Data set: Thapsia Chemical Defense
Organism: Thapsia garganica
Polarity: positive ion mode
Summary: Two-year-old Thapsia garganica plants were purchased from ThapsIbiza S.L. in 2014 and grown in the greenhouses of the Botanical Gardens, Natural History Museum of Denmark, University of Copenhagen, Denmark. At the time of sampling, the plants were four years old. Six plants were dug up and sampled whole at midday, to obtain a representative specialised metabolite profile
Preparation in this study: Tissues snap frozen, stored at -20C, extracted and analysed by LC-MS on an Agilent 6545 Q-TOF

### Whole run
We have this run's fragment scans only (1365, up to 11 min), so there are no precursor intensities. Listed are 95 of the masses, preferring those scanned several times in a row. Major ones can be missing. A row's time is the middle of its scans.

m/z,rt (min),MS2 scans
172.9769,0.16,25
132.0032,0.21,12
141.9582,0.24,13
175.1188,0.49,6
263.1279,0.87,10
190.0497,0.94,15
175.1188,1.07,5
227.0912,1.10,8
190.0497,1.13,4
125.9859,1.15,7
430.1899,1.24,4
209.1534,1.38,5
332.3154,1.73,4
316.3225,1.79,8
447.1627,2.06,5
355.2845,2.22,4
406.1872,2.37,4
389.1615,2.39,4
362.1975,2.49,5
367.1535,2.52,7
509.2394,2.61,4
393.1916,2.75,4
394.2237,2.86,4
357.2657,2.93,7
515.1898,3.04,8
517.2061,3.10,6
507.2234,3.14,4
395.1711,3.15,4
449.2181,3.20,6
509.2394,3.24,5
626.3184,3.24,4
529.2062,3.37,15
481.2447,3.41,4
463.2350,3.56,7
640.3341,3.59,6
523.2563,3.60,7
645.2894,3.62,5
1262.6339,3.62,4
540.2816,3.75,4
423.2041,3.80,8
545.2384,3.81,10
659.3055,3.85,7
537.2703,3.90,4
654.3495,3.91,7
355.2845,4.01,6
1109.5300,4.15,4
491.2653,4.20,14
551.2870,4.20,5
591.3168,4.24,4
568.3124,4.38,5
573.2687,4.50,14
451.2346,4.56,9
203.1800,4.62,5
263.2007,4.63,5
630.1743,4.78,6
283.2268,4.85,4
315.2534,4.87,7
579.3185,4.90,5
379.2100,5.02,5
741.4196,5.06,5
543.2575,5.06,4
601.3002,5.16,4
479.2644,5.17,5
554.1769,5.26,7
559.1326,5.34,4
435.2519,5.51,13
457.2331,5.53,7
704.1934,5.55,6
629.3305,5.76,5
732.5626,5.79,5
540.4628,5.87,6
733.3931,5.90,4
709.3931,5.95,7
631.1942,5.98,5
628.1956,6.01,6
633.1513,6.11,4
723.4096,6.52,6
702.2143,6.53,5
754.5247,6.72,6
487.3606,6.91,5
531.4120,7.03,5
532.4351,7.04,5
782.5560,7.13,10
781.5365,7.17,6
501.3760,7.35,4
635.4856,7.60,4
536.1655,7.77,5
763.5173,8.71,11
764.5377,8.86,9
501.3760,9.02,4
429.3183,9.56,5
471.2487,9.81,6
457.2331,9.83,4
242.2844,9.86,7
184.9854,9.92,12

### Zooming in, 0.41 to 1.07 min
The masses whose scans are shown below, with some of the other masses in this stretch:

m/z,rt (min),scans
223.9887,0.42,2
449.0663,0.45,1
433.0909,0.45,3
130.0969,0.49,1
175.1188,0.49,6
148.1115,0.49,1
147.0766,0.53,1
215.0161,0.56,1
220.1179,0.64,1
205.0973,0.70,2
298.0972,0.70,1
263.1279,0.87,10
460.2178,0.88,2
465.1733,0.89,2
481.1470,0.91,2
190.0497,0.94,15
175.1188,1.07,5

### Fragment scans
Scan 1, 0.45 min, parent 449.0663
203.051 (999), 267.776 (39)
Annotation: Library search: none. Ranked ion formulas (unconfirmed): C19H22KO8S+, score 0.14.

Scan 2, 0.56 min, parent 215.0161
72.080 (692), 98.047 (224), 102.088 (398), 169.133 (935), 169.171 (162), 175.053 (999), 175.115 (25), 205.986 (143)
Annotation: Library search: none. No confident formula.

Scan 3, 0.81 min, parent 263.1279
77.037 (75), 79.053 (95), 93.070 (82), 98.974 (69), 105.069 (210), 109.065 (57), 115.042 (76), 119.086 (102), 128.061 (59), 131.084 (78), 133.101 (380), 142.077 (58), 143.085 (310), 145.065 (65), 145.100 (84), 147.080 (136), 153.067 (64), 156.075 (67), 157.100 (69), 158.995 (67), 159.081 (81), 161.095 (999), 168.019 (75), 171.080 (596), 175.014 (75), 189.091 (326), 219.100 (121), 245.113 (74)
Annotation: Ion formula C15H19O4+; adduct and structure open. Estimated probability 1.00.
Peak formulas, by exact mass:
m/z 79.053 C6H7+
m/z 93.070 C7H9+
m/z 105.069 C8H9+
m/z 109.065 C7H9O+
m/z 119.086 C9H11+
m/z 133.101 C10H13+
m/z 143.085 C11H11+
m/z 145.065 C10H9O+
m/z 145.100 C11H13+
m/z 147.080 C10H11O+
m/z 157.100 C12H13+
m/z 159.081 C11H11O+
m/z 161.095 C11H13O+
m/z 171.080 C12H11O+ (C3H8O3 lost)
m/z 189.091 C12H13O2+ (C3H6O2 lost)

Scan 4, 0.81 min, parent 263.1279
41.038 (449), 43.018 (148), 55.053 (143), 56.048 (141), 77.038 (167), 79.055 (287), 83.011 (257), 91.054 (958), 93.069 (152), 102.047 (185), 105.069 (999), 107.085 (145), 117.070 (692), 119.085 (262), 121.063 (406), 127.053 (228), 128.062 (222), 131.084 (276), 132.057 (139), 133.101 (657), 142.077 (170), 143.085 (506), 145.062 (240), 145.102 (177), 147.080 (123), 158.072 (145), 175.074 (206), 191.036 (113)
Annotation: C15H19O4+; most likely C15H18O4 as [M+H]+. No structure assigned. Estimated probability 0.92.
Peak formulas, by exact mass:
m/z 41.038 C3H5+
m/z 43.018 C2H3O+
m/z 77.038 C6H5+
m/z 79.055 C6H7+
m/z 91.054 C7H7+
m/z 93.069 C7H9+
m/z 105.069 C8H9+
m/z 107.085 C8H11+
m/z 117.070 C9H9+
m/z 119.085 C9H11+
m/z 127.053 C10H7+
m/z 128.062 C10H8+•
m/z 132.057 C9H8O+•
m/z 133.101 C10H13+
m/z 142.077 C11H10+•
m/z 143.085 C11H11+
m/z 147.080 C10H11O+
m/z 158.072 C11H10O+•
m/z 175.074 C11H11O2+ (C4H8O2 lost)

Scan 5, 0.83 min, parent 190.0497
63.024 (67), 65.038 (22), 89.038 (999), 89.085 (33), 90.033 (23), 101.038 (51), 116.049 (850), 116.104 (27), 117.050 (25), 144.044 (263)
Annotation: Kynurenic acid, C10H7NO3, [M+H]+, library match (level 2). SMILES c1ccc2nc(C(=O)O)cc(O)c2c1. Belongs to Organoheterocyclic compounds / Quinolines and derivatives.
Peak formulas, by exact mass:
m/z 63.024 C5H3+
m/z 65.038 C5H5+
m/z 89.038 C7H5+
m/z 90.033 C6H4N+
m/z 101.038 C8H5+ (C2H3NO3 lost)
m/z 116.049 C8H6N+ (C2H2O3 lost)
m/z 144.044 C9H6NO+ (CH2O2 lost)

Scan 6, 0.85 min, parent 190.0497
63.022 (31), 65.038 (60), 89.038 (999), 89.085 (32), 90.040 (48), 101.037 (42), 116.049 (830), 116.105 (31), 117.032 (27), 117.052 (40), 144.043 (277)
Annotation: Putatively Kynurenic acid (C10H7NO3, [M+H]+): O=C(O)c1cc(O)c2ccccc2n1 A positional isomer or stereoisomer could give the same spectrum. (Organoheterocyclic compounds / Quinolines and derivatives).
Peak formulas, by exact mass:
m/z 63.022 C5H3+
m/z 65.038 C5H5+
m/z 89.038 C7H5+
m/z 116.049 C8H6N+ (C2H2O3 lost)
m/z 144.043 C9H6NO+ (CH2O2 lost)

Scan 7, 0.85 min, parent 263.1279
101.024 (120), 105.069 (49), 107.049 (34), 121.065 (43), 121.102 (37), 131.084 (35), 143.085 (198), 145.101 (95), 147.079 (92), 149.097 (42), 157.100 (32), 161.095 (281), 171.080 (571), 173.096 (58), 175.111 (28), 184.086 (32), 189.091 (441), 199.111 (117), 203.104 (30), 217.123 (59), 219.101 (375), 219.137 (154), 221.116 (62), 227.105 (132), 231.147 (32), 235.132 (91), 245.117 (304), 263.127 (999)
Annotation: Ion formula C15H19O4+; adduct and structure open. Estimated probability 1.00.
Peak formulas, by exact mass:
m/z 101.024 C4H5O3+
m/z 105.069 C8H9+
m/z 107.049 C7H7O+
m/z 121.065 C8H9O+
m/z 121.102 C9H13+
m/z 143.085 C11H11+
m/z 145.101 C11H13+
m/z 147.079 C10H11O+
m/z 149.097 C10H13O+
m/z 161.095 C11H13O+
m/z 171.080 C12H11O+ (C3H8O3 lost)
m/z 173.096 C12H13O+ (C3H6O3 lost)
m/z 175.111 C12H15O+ (C3H4O3 lost)
m/z 189.091 C12H13O2+ (C3H6O2 lost)
m/z 199.111 C14H15O+ (CH2O2 + H2O lost)
m/z 219.101 C13H15O3+ (C2H4O lost)
m/z 219.137 C14H19O2+ (CO2 lost)
m/z 221.116 C13H17O3+ (C2H2O lost)
m/z 235.132 C14H19O3+ (CO lost)
m/z 245.117 C15H17O3+ (H2O lost)
m/z 263.127 C15H19O4+ precursor

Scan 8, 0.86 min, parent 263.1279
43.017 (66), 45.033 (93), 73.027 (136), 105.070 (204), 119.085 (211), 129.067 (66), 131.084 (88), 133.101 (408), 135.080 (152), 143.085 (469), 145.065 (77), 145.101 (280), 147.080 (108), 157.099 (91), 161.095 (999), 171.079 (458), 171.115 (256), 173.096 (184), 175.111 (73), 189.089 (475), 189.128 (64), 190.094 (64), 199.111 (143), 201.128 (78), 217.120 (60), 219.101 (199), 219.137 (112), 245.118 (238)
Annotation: Ion formula C15H19O4+; adduct and structure open. Estimated probability 1.00.
Peak formulas, by exact mass:
m/z 45.033 C2H5O+
m/z 73.027 C3H5O2+
m/z 105.070 C8H9+
m/z 119.085 C9H11+
m/z 133.101 C10H13+
m/z 135.080 C9H11O+
m/z 143.085 C11H11+
m/z 145.065 C10H9O+
m/z 145.101 C11H13+
m/z 147.080 C10H11O+
m/z 161.095 C11H13O+
m/z 171.079 C12H11O+ (C3H8O3 lost)
m/z 173.096 C12H13O+ (C3H6O3 lost)
m/z 175.111 C12H15O+ (C3H4O3 lost)
m/z 199.111 C14H15O+ (CH2O2 + H2O lost)
m/z 219.101 C13H15O3+ (C2H4O lost)
m/z 219.137 C14H19O2+ (CO2 lost)
m/z 245.118 C15H17O3+ (H2O lost)

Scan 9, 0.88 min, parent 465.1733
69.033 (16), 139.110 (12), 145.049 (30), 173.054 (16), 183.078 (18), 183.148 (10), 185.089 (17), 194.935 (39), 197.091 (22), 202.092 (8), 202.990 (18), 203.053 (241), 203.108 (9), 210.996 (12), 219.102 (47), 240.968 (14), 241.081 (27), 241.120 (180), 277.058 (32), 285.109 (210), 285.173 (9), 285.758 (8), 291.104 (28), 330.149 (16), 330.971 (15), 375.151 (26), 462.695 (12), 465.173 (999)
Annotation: C21H30NaO10+; most likely C21H30O10 as [M+Na]+. No structure assigned. Estimated probability 0.91.
Peak formulas, by exact mass:
m/z 69.033 C4H5O+
m/z 139.110 C7H16NaO+
m/z 145.049 C6H9O4+
m/z 183.078 C11H12NaO+
m/z 203.053 C6H12NaO6+
m/z 219.102 C13H15O3+
m/z 241.120 C14H18NaO2+
m/z 285.109 C15H18NaO4+
m/z 291.104 C10H20NaO8+
m/z 465.173 C21H30NaO10+ precursor

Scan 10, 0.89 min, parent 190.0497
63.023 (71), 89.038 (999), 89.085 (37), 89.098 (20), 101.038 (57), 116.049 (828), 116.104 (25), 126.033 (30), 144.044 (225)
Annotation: Neutral formula C10H7NO3 ([M+H]+); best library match Kynurenic acid, SMILES O=C(O)c1cc(O)c2ccccc2n1.
Peak formulas, by exact mass:
m/z 63.023 C5H3+
m/z 89.038 C7H5+
m/z 101.038 C8H5+ (C2H3NO3 lost)
m/z 116.049 C8H6N+ (C2H2O3 lost)
m/z 144.044 C9H6NO+ (CH2O2 lost)

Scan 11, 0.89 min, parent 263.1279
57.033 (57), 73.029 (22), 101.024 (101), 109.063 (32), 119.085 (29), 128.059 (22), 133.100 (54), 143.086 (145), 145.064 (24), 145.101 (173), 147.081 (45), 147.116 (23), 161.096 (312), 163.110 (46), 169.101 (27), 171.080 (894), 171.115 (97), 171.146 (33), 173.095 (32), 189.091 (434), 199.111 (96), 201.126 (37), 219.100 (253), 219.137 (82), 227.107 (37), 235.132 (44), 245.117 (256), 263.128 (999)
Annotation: Ion formula C15H19O4+; adduct and structure open. Estimated probability 1.00.
Peak formulas, by exact mass:
m/z 57.033 C3H5O+
m/z 101.024 C4H5O3+
m/z 133.100 C10H13+
m/z 143.086 C11H11+
m/z 145.101 C11H13+
m/z 161.096 C11H13O+
m/z 171.080 C12H11O+ (C3H8O3 lost)
m/z 189.091 C12H13O2+ (C3H6O2 lost)
m/z 199.111 C14H15O+ (CH2O2 + H2O lost)
m/z 219.100 C13H15O3+ (C2H4O lost)
m/z 219.137 C14H19O2+ (CO2 lost)
m/z 227.107 C15H15O2+ (2 H2O lost)
m/z 235.132 C14H19O3+ (CO lost)
m/z 245.117 C15H17O3+ (H2O lost)
m/z 263.128 C15H19O4+ precursor

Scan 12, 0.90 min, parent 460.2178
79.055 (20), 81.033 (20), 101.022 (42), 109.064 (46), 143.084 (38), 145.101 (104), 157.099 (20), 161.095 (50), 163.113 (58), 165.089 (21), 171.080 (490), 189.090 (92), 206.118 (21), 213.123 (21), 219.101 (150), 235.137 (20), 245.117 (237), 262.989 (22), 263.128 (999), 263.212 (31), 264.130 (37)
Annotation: Comes out with scan 9, and the two masses fit one molecule, C21H30O10, as [M+Na]+ there and [M+NH4]+ here. That would make the ion C21H34NO10+.
Peak formulas, by exact mass:
m/z 101.022 C4H5O3+
m/z 109.064 C7H9O+
m/z 145.101 C11H13+
m/z 161.095 C11H13O+
m/z 171.080 C12H11O+
m/z 189.090 C12H13O2+
m/z 219.101 C13H15O3+
m/z 245.117 C15H17O3+
m/z 263.128 C15H19O4+

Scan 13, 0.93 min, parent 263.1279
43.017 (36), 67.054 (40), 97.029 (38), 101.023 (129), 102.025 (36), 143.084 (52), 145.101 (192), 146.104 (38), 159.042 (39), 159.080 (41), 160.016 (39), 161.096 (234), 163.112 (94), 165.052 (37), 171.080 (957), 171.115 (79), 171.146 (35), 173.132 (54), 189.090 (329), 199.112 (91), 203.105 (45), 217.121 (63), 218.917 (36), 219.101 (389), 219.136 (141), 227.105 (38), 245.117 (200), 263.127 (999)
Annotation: Ion formula C15H19O4+; adduct and structure open. Estimated probability 1.00.
Peak formulas, by exact mass:
m/z 67.054 C5H7+
m/z 101.023 C4H5O3+
m/z 145.101 C11H13+
m/z 159.080 C11H11O+
m/z 161.096 C11H13O+
m/z 171.080 C12H11O+ (C3H8O3 lost)
m/z 173.132 C13H17+ (C2H2O4 lost)
m/z 189.090 C12H13O2+ (C3H6O2 lost)
m/z 199.112 C14H15O+ (CH2O2 + H2O lost)
m/z 217.121 C14H17O2+ (CH2O2 lost)
m/z 219.101 C13H15O3+ (C2H4O lost)
m/z 245.117 C15H17O3+ (H2O lost)
m/z 263.127 C15H19O4+ precursor

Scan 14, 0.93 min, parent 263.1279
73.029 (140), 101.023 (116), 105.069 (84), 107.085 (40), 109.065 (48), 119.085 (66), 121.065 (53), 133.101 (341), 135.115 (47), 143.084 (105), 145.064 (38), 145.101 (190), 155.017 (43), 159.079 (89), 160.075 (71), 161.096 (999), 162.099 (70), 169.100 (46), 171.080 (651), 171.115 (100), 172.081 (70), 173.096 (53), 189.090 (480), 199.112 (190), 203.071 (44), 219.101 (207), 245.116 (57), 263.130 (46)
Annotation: Ion formula C15H19O4+; adduct and structure open. Estimated probability 1.00.
Peak formulas, by exact mass:
m/z 73.029 C3H5O2+
m/z 101.023 C4H5O3+
m/z 105.069 C8H9+
m/z 109.065 C7H9O+
m/z 119.085 C9H11+
m/z 121.065 C8H9O+
m/z 133.101 C10H13+
m/z 145.101 C11H13+
m/z 159.079 C11H11O+
m/z 161.096 C11H13O+
m/z 169.100 C13H13+ (C2H6O4 lost)
m/z 171.080 C12H11O+ (C3H8O3 lost)
m/z 173.096 C12H13O+ (C3H6O3 lost)
m/z 189.090 C12H13O2+ (C3H6O2 lost)
m/z 199.112 C14H15O+ (CH2O2 + H2O lost)
m/z 219.101 C13H15O3+ (C2H4O lost)
m/z 245.116 C15H17O3+ (H2O lost)

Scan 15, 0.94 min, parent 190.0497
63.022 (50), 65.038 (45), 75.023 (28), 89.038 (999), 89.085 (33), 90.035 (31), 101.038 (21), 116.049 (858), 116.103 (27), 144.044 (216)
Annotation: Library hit: Kynurenic acid; C10H7NO3; [M+H]+; c12ccccc1nc(C(=O)O)cc2O.
Peak formulas, by exact mass:
m/z 63.022 C5H3+
m/z 65.038 C5H5+
m/z 89.038 C7H5+
m/z 101.038 C8H5+ (C2H3NO3 lost)
m/z 116.049 C8H6N+ (C2H2O3 lost)
m/z 144.044 C9H6NO+ (CH2O2 lost)

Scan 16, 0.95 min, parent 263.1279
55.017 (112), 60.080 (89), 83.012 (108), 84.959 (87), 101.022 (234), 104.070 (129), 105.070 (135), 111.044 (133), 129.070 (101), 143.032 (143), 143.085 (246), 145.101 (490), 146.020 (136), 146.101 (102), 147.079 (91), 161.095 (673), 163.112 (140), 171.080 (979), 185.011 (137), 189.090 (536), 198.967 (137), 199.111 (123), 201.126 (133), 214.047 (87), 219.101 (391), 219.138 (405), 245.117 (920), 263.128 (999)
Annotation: Ion formula C15H19O4+; adduct and structure open. Estimated probability 1.00.
Peak formulas, by exact mass:
m/z 55.017 C3H3O+
m/z 83.012 C4H3O2+
m/z 101.022 C4H5O3+
m/z 105.070 C8H9+
m/z 111.044 C6H7O2+
m/z 129.070 C10H9+
m/z 143.085 C11H11+
m/z 145.101 C11H13+
m/z 161.095 C11H13O+
m/z 163.112 C11H15O+
m/z 171.080 C12H11O+ (C3H8O3 lost)
m/z 189.090 C12H13O2+ (C3H6O2 lost)
m/z 199.111 C14H15O+ (CH2O2 + H2O lost)
m/z 219.101 C13H15O3+ (C2H4O lost)
m/z 219.138 C14H19O2+ (CO2 lost)
m/z 245.117 C15H17O3+ (H2O lost)
m/z 263.128 C15H19O4+ precursor

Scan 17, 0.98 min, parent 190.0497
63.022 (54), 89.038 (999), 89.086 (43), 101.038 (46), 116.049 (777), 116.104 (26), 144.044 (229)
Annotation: [M+H]+ of Kynurenic acid (C10H7NO3); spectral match. O=C(O)c1cc(O)c2ccccc2n1. Class: Organoheterocyclic compounds / Quinolines and derivatives.
Peak formulas, by exact mass:
m/z 63.022 C5H3+
m/z 89.038 C7H5+
m/z 101.038 C8H5+ (C2H3NO3 lost)
m/z 116.049 C8H6N+ (C2H2O3 lost)
m/z 144.044 C9H6NO+ (CH2O2 lost)

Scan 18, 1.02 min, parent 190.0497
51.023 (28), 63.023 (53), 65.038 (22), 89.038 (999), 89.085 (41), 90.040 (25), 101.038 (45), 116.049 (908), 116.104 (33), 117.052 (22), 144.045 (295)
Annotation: Kynurenic acid, C10H7NO3, [M+H]+, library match (level 2). SMILES O=C(O)c1cc(O)c2ccccc2n1.
Peak formulas, by exact mass:
m/z 63.023 C5H3+
m/z 65.038 C5H5+
m/z 89.038 C7H5+
m/z 101.038 C8H5+ (C2H3NO3 lost)
m/z 116.049 C8H6N+ (C2H2O3 lost)
m/z 144.045 C9H6NO+ (CH2O2 lost)

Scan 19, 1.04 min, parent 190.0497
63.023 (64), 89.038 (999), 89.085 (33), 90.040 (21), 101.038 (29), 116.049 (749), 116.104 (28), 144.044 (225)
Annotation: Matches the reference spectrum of Kynurenic acid. Formula C10H7NO3, ion [M+H]+, structure O=C(O)c1cc(O)c2ccccc2n1. Compound class: Organoheterocyclic compounds / Quinolines and derivatives.
Peak formulas, by exact mass:
m/z 63.023 C5H3+
m/z 89.038 C7H5+
m/z 101.038 C8H5+ (C2H3NO3 lost)
m/z 116.049 C8H6N+ (C2H2O3 lost)
m/z 144.044 C9H6NO+ (CH2O2 lost)

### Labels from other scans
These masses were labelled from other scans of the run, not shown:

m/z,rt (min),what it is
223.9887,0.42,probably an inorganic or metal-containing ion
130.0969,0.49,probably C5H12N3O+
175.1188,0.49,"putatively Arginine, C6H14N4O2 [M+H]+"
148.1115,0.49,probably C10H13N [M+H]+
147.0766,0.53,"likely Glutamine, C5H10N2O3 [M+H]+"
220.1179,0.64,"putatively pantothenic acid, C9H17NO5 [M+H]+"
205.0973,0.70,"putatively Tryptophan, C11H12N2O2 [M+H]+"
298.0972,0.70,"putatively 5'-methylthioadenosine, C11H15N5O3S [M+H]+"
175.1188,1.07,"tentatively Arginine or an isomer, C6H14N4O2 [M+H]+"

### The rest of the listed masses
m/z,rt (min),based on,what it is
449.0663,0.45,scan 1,unknown
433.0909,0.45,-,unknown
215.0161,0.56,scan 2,unknown
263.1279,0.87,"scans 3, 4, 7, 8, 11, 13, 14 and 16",probably C15H18O4 [M+H]+
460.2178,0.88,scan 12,probably C21H30O10 [M+NH4]+
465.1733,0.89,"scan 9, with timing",probably [M+Na]+ of the molecule that gives 460.2178 (C21H30O10)
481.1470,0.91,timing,probably [M+K]+ of the molecule that gives 460.2178 (C21H30O10)
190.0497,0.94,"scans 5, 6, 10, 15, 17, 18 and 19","putatively Kynurenic acid, C10H7NO3 [M+H]+"

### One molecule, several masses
- At 0.88 min, 3 masses probably come from one molecule, C21H30O10: 460.2178 [M+NH4]+, 465.1733 [M+Na]+ and 481.1470 [M+K]+.